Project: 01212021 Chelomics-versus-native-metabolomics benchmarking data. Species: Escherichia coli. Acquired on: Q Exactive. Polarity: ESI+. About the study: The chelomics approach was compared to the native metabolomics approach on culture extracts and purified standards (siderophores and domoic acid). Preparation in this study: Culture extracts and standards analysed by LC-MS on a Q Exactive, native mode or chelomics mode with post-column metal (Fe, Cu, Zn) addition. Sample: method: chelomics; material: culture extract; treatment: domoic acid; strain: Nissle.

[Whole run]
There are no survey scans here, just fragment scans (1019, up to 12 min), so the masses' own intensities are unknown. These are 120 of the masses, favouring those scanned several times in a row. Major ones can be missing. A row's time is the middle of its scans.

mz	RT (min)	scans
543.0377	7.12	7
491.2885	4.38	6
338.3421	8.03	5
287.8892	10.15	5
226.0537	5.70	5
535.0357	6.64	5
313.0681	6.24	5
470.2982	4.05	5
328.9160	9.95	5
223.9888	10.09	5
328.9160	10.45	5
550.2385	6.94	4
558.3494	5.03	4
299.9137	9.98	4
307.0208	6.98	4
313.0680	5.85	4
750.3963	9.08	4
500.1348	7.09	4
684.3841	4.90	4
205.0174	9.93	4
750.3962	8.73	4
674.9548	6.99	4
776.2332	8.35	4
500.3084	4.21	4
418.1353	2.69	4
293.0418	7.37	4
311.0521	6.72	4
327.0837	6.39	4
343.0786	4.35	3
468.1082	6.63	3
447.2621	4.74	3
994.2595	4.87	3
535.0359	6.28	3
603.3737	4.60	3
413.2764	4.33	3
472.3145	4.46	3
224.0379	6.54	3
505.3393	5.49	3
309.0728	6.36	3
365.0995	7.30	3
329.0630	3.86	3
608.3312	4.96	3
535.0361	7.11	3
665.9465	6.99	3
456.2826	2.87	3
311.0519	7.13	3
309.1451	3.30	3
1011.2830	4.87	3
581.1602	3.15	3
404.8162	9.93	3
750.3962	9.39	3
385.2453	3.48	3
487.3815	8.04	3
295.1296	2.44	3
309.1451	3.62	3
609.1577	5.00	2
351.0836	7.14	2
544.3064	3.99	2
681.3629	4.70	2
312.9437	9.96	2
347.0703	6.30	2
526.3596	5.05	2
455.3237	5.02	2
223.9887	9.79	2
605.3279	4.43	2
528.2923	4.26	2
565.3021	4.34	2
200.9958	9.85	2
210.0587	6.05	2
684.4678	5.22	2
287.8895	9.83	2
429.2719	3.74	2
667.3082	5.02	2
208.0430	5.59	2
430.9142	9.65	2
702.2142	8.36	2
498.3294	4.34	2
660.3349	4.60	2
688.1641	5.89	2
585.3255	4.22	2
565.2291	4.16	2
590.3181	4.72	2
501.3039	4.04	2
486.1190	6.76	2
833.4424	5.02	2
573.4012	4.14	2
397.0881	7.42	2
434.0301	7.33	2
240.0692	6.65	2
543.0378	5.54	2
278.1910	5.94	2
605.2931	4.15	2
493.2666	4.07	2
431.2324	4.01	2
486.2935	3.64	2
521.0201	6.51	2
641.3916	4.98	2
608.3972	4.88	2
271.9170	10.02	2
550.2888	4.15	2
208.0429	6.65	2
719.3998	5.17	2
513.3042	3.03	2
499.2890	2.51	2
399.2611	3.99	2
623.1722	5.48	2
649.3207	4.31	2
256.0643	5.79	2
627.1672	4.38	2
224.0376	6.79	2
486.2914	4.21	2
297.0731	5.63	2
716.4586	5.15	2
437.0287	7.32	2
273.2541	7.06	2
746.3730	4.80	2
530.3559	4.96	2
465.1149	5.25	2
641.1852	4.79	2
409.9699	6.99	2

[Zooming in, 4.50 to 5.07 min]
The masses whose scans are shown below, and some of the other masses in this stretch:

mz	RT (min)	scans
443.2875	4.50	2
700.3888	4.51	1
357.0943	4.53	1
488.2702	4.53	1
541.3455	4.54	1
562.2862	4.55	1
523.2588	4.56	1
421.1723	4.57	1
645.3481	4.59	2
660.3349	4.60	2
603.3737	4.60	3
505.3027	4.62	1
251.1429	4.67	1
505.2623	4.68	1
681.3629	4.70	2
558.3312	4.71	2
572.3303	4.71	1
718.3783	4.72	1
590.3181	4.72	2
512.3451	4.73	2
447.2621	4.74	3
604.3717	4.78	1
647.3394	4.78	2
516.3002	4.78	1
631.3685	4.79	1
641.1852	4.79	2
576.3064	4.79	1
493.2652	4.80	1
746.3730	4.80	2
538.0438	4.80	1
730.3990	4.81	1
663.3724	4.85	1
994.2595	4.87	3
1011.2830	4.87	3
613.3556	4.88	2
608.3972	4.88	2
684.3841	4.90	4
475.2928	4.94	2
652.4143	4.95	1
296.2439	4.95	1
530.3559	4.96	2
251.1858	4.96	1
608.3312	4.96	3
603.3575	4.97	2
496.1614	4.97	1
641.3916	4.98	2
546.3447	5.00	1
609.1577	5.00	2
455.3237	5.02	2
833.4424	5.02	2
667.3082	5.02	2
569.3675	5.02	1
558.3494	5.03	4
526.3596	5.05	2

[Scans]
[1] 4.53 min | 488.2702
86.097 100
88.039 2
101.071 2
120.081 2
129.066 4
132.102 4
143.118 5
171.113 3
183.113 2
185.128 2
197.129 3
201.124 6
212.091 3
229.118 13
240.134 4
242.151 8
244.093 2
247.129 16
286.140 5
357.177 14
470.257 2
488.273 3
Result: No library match. Formula: undetermined. By mass alone: 86.097 C5H12N+. Commonly read as 86.097 (leucine or isoleucine immonium), though other structures fit.

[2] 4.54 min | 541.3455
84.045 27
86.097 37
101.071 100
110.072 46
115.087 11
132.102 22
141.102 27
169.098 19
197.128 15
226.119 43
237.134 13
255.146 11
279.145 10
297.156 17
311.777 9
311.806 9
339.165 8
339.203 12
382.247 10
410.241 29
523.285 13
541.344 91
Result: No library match. Formula: undetermined. By mass alone: 169.098 C8H13N2O2+, 141.102 C7H13N2O+, 132.102 C6H14NO2+, 115.087 C5H11N2O+, 110.072 C5H8N3+, 101.071 C4H9N2O+, 86.097 C5H12N+, 84.045 C4H6NO+. Commonly read as 110.072 (histidine immonium), 86.097 (leucine or isoleucine immonium), 84.045 (glutamate or glutamine fragment), though other structures fit.

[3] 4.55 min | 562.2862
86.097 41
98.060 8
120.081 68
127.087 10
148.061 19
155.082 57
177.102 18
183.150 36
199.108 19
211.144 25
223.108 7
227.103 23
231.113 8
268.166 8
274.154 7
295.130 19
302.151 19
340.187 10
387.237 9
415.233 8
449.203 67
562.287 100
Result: Ion C27H40N5O8+, likely [M+H]+ of C27H39N5O8; structure open. Confidence 0.98. Class: Polypeptides.
Candidates for C27H39N5O8 [M+H]+, with the chance of each:
- CC(C)CC(N)C(=O)N1CCCC1C(=O)NCC(=O)NC(Cc1ccccc1)C(=O)NC(CCC(=O)O)C(=O)O (in silico) (0.07)
- CCC(C)C(N)C(=O)N1CCCC1C(=O)NCC(=O)NC(Cc1ccccc1)C(=O)NC(CCC(=O)O)C(=O)O (in silico) (0.04)
- none of these (0.89)
Peak formulas, by exact mass:
- 562.287 precursor
- 449.203 C21H29N4O7+
- 387.237 C20H35O7+
- 340.187 C16H26N3O5+
- 302.151 C16H20N3O3+
- 295.130 C14H19N2O5+
- 274.154 C15H20N3O2+
- 268.166 C13H22N3O3+
- 231.113 C13H15N2O2+
- 227.103 C10H15N2O4+
- 223.108 C11H15N2O3+
- 211.144 C11H19N2O2+
- 199.108 C9H15N2O3+
- 183.150 C10H19N2O+
- 177.102 C10H13N2O+
- 155.082 C7H11N2O2+
- 148.061 C5H10NO4+
- 127.087 C6H11N2O+
- 120.081 C8H10N+
- 98.060 C5H8NO+
- 86.097 C5H12N+

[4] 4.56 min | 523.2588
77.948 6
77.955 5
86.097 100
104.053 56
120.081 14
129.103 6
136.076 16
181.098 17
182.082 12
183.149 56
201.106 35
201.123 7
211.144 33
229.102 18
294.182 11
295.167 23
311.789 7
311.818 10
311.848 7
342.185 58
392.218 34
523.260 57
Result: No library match. Tentative formulas, best first: C25H39N4O6S+, score 0.08. By mass alone: 136.076 C8H10NO+, 129.103 C6H13N2O+, 120.081 C8H10N+, 86.097 C5H12N+. Commonly read as 136.076 (tyrosine immonium), 86.097 (leucine or isoleucine immonium), though other structures fit.

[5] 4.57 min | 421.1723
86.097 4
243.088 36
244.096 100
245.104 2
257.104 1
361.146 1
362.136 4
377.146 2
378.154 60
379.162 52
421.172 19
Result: Ion C19H25N4O7+, likely [M+H]+ of C19H24N4O7; structure open. Confidence 0.92.
Candidates for C19H24N4O7 [M+H]+, with the chance of each:
- CC(=O)N1c2cc(C)c(C)cc2N(CC(O)C(O)C(O)CO)c2[nH]c(=O)[nH]c(=O)c21 (in silico) (0.20)
- none of these (0.80)
Peak formulas, by exact mass:
- 421.172 precursor
- 379.162 C17H23N4O6+
- 244.096 C12H12N4O2+•
- 243.088 C12H11N4O2+

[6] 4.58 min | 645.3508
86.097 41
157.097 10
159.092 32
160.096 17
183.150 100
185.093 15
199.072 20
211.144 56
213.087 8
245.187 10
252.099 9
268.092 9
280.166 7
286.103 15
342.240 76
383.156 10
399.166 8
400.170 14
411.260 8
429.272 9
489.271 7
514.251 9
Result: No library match. Tentative formulas, best first: C33H49N4O9+, score 0.17. By mass alone: 159.092 C10H11N2+, 157.097 C7H13N2O2+, 86.097 C5H12N+. Commonly read as 159.092 (tryptophan immonium), 86.097 (leucine or isoleucine immonium), though other structures fit.

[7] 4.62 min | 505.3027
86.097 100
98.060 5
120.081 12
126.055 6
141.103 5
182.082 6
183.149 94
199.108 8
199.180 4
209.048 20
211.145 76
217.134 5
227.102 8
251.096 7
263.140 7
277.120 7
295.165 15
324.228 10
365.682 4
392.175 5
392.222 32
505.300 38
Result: Tentatively Neuromedin N (1-4), CCC(C)C(N)C(=O)N1CCCC1C(=O)NC(Cc1ccc(O)cc1)C(=O)NC(C(=O)O)C(C)CC or a related isomer (C26H40N4O6, [M+H]+). Confidence 0.51. Class: Polypeptides.
Peak formulas, by exact mass:
- 505.300 precursor
- 392.222 C25H30NO3+
- 324.228 C17H30N3O3+
- 295.165 C15H23N2O4+
- 263.140 C14H19N2O3+
- 217.134 C13H17N2O+
- 211.145 C11H19N2O2+
- 209.048 C13H7NO2+•
- 199.180 C11H23N2O+
- 199.108 C9H15N2O3+
- 183.149 C10H19N2O+
- 182.082 C9H12NO3+
- 141.103 C7H13N2O+
- 126.055 C6H8NO2+
- 120.081 C8H10N+
- 98.060 C5H8NO+
- 86.097 C5H12N+

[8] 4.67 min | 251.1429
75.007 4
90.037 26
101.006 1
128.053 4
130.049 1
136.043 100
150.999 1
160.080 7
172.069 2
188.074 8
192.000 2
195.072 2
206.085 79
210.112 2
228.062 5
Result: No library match. Tentative formulas, best first: C10H23N2O3S+, score 0.71. Top candidate: [M+H]+ of C10H22N2O3S. Under C10H23N2O3S+: fragment formulas: 206.085 C8H16NO3S+, 188.074 C8H14NO2S+, 160.080 C7H14NOS+, 136.043 C4H10NO2S+, 90.037 C3H8NS+, 75.007 C2H3O3+. Precursor loses C2H7N to 206.085.

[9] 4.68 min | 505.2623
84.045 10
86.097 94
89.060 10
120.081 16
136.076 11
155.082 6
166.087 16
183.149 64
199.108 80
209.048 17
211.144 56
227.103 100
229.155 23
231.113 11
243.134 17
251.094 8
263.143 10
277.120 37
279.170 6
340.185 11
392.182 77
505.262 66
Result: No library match. Formula: undetermined. By mass alone: 166.087 C9H12NO2+, 155.082 C7H11N2O2+, 136.076 C8H10NO+, 120.081 C8H10N+, 89.060 C4H9O2+, 86.097 C5H12N+, 84.045 C4H6NO+. Commonly read as 120.081 (phenylalanine immonium), 86.097 (leucine or isoleucine immonium), though other structures fit.

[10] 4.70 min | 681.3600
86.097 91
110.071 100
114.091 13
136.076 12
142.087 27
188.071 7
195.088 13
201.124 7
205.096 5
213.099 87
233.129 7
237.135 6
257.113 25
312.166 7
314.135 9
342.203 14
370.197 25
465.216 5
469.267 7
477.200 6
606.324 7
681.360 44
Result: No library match. Formula: undetermined. By mass alone: 142.087 C7H12NO2+, 136.076 C8H10NO+, 114.091 C6H12NO+, 110.071 C5H8N3+, 86.097 C5H12N+. Commonly read as 110.071 (histidine immonium), 86.097 (leucine or isoleucine immonium), though other structures fit.

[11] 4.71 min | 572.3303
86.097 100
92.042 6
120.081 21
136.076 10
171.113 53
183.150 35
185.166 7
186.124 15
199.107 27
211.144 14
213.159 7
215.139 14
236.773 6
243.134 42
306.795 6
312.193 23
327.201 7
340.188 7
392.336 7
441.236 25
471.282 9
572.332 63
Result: Tentative composition C26H46N5O9+. Confidence 0.51.
Peak formulas, by exact mass:
- 572.332 precursor
- 471.282 C22H39N4O7+
- 441.236 C20H33N4O7+
- 327.201 C14H31O8+
- 312.193 C15H26N3O4+
- 243.134 C11H19N2O4+
- 215.139 C10H19N2O3+
- 213.159 C11H21N2O2+
- 211.144 C11H19N2O2+
- 199.107 C9H15N2O3+
- 186.124 C8H16N3O2+
- 183.150 C10H19N2O+
- 171.113 C8H15N2O2+
- 136.076 C8H10NO+
- 120.081 C8H10N+
- 86.097 C5H12N+

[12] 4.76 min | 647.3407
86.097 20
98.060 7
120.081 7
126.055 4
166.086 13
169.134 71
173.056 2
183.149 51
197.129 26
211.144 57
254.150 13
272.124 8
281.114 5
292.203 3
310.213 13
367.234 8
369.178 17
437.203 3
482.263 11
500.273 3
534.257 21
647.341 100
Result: Ion C31H47N6O9+, likely [M+H]+ of C31H46N6O9; structure open. Confidence 0.82.
Peak formulas, by exact mass:
- 647.341 precursor
- 534.257 C25H36N5O8+
- 500.273 C22H38N5O8+
- 437.203 C20H29N4O7+
- 369.178 C16H25N4O6+
- 310.213 C16H28N3O3+
- 292.203 C16H26N3O2+
- 272.124 C11H18N3O5+
- 254.150 C12H20N3O3+
- 211.144 C11H19N2O2+
- 197.129 C10H17N2O2+
- 183.149 C10H19N2O+
- 169.134 C9H17N2O+
- 166.086 C9H12NO2+
- 126.055 C6H8NO2+
- 120.081 C8H10N+
- 98.060 C5H8NO+
- 86.097 C5H12N+

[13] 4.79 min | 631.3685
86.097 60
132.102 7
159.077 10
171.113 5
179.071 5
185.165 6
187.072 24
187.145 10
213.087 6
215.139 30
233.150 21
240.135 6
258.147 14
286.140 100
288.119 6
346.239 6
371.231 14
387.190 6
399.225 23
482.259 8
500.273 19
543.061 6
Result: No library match. Formula: undetermined. By mass alone: 171.113 C8H15N2O2+, 159.077 C6H11N2O3+, 132.102 C6H14NO2+, 86.097 C5H12N+. Commonly read as 86.097 (leucine or isoleucine immonium), though other structures fit.

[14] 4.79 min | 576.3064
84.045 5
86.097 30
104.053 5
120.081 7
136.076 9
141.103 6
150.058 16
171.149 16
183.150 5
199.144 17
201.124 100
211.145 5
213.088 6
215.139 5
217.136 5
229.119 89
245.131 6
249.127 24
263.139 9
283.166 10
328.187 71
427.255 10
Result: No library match. Formula: undetermined. By mass alone: 171.149 C9H19N2O+, 141.103 C7H13N2O+, 136.076 C8H10NO+, 120.081 C8H10N+, 86.097 C5H12N+. Commonly read as 86.097 (leucine or isoleucine immonium), though other structures fit.

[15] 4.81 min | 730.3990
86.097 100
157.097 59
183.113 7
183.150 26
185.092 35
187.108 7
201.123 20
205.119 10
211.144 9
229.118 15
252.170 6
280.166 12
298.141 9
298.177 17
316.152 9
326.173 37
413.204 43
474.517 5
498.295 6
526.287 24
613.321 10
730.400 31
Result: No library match. Formula: undetermined. By mass alone: 157.097 C7H13N2O2+, 86.097 C5H12N+. Commonly read as 86.097 (leucine or isoleucine immonium), though other structures fit.

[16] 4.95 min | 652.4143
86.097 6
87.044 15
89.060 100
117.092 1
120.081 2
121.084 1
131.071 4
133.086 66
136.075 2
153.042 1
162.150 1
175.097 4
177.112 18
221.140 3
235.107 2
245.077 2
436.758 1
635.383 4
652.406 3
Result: Tentative composition C28H62NO15+. Confidence 0.90. Class: Organooxygen compounds.
Peak formulas, by exact mass:
- 652.406 precursor
- 635.383 C28H59O15+
- 177.112 C8H17O4+
- 133.086 C6H13O3+
- 89.060 C4H9O2+
- 87.044 C4H7O2+

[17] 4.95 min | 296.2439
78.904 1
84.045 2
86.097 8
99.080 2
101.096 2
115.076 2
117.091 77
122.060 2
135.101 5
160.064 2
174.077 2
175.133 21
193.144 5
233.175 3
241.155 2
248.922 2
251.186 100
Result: Tentatively CCOCC(C)OCC(C)OCC(C)OCC(C)O (C14H30O5, [M+NH4]+). Confidence 0.62. Class: Organooxygen compounds.
Candidates for C14H30O5 [M+NH4]+, with the chance of each:
- CCOCC(C)OCC(C)OCC(C)OCC(C)O (0.62)
- 2-[2-[2-(2-ethoxypropoxy)propoxy]propoxy]propan-1-ol, CCOC(C)COC(C)COC(C)COC(C)CO (0.06)
- none of these (0.32)
Peak formulas, by exact mass:
- 251.186 C12H27O5+
- 193.144 C9H21O4+
- 135.101 C6H15O3+
- 117.091 C6H13O2+

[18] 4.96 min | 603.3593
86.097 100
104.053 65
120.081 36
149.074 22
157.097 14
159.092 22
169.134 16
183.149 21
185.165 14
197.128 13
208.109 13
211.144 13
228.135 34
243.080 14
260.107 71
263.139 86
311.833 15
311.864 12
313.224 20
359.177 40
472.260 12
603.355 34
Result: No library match. Formula: undetermined. By mass alone: 169.134 C9H17N2O+, 159.092 C10H11N2+, 157.097 C7H13N2O2+, 120.081 C8H10N+, 86.097 C5H12N+. Commonly read as 159.092 (tryptophan immonium), 120.081 (phenylalanine immonium), 86.097 (leucine or isoleucine immonium), though other structures fit.

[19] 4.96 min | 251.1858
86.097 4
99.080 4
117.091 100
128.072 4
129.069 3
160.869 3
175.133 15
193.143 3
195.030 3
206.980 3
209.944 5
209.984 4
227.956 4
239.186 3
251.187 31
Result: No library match. Tentative formulas, best first: C12H27O5+, score 0.79. Top candidate: [M+H]+ of C12H26O5. Under C12H27O5+: fragments: 175.133 C9H19O3+, 117.091 C6H13O2+.

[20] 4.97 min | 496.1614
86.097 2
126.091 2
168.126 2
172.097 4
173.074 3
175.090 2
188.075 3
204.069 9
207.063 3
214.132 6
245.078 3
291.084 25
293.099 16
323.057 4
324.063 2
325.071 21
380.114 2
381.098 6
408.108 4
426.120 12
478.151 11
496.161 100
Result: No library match. Formula: undetermined. Precursor loses H2O to 478.151. By mass alone: 126.091 C7H12NO+, 86.097 C5H12N+.

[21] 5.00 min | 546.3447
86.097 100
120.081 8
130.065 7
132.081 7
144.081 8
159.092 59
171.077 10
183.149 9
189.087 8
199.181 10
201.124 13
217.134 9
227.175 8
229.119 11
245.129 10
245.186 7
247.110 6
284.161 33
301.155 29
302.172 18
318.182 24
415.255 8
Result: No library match. Formula: undetermined. By mass alone: 171.077 C7H11N2O3+, 159.092 C10H11N2+, 144.081 C10H10N+, 132.081 C9H10N+, 130.065 C9H8N+, 120.081 C8H10N+, 86.097 C5H12N+. Commonly read as 159.092 (tryptophan immonium), 86.097 (leucine or isoleucine immonium), though other structures fit.

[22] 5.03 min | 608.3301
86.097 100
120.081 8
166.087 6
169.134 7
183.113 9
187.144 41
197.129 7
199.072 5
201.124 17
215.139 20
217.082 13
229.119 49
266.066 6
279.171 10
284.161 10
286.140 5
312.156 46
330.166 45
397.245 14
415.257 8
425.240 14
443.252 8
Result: Ion C29H46N5O9+, likely [M+H]+ of C29H45N5O9; structure open. Confidence 0.94.
Peak formulas, by exact mass:
- 443.252 C20H35N4O7+
- 425.240 C20H33N4O6+
- 415.257 C19H35N4O6+
- 330.166 C14H24N3O6+
- 312.156 C14H22N3O5+
- 286.140 C12H20N3O5+
- 284.161 C13H22N3O4+
- 279.171 C15H23N2O3+
- 229.119 C10H17N2O4+
- 217.082 C8H13N2O5+
- 215.139 C10H19N2O3+
- 201.124 C9H17N2O3+
- 199.072 C8H11N2O4+
- 197.129 C10H17N2O2+
- 187.144 C9H19N2O2+
- 183.113 C9H15N2O2+
- 169.134 C9H17N2O+
- 166.087 C9H12NO2+
- 120.081 C8H10N+
- 86.097 C5H12N+

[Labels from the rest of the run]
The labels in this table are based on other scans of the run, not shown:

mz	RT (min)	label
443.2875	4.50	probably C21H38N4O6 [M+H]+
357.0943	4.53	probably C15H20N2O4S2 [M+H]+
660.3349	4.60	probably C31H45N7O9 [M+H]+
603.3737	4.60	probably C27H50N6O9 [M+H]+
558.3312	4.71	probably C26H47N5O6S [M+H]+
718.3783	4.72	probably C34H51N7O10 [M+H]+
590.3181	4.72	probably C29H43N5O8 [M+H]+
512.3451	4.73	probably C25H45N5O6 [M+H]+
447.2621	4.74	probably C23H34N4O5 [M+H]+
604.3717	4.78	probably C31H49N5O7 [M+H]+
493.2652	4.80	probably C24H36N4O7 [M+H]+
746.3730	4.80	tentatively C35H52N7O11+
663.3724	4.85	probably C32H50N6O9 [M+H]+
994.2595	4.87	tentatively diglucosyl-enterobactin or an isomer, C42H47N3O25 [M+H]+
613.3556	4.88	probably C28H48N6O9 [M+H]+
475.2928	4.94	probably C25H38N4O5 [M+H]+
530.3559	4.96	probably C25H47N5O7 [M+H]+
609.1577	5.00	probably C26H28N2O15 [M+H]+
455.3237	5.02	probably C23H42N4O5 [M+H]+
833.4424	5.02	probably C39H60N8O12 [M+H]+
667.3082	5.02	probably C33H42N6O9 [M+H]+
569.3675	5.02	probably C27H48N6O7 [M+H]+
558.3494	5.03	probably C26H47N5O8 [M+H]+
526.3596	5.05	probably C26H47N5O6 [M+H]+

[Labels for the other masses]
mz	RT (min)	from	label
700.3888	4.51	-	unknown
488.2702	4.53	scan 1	unknown
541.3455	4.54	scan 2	unknown
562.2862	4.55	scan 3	probably C27H39N5O8 [M+H]+
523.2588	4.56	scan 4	unknown
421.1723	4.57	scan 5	probably C19H24N4O7 [M+H]+
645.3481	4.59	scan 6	unknown
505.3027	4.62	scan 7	tentatively Neuromedin N (1-4) or an isomer, C26H40N4O6 [M+H]+
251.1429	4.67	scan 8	unknown
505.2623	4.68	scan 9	unknown
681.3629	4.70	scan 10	unknown
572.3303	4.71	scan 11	tentatively C26H46N5O9+
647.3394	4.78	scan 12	probably C31H46N6O9 [M+H]+
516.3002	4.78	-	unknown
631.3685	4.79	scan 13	unknown
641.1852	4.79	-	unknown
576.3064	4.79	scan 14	unknown
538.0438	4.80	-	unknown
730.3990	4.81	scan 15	unknown
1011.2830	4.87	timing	probably [M+NH4]+ of the molecule that gives 994.2595 (tentatively diglucosyl-enterobactin or an isomer)
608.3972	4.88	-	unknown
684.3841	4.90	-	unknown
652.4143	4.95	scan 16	tentatively C28H62NO15+
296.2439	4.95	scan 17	tentatively CCOCC(C)OCC(C)OCC(C)OCC(C)O, C14H30O5 [M+NH4]+, usually a lab contaminant
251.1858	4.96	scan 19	unknown
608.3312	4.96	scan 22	probably C29H45N5O9 [M+H]+
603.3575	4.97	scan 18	unknown
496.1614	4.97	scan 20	unknown
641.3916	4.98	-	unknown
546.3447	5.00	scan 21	unknown

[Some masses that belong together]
- At 4.87 min, 2 masses probably come from one molecule, tentatively diglucosyl-enterobactin or an isomer (C42H47N3O25): 994.2595 [M+H]+ and 1011.2830 [M+NH4]+.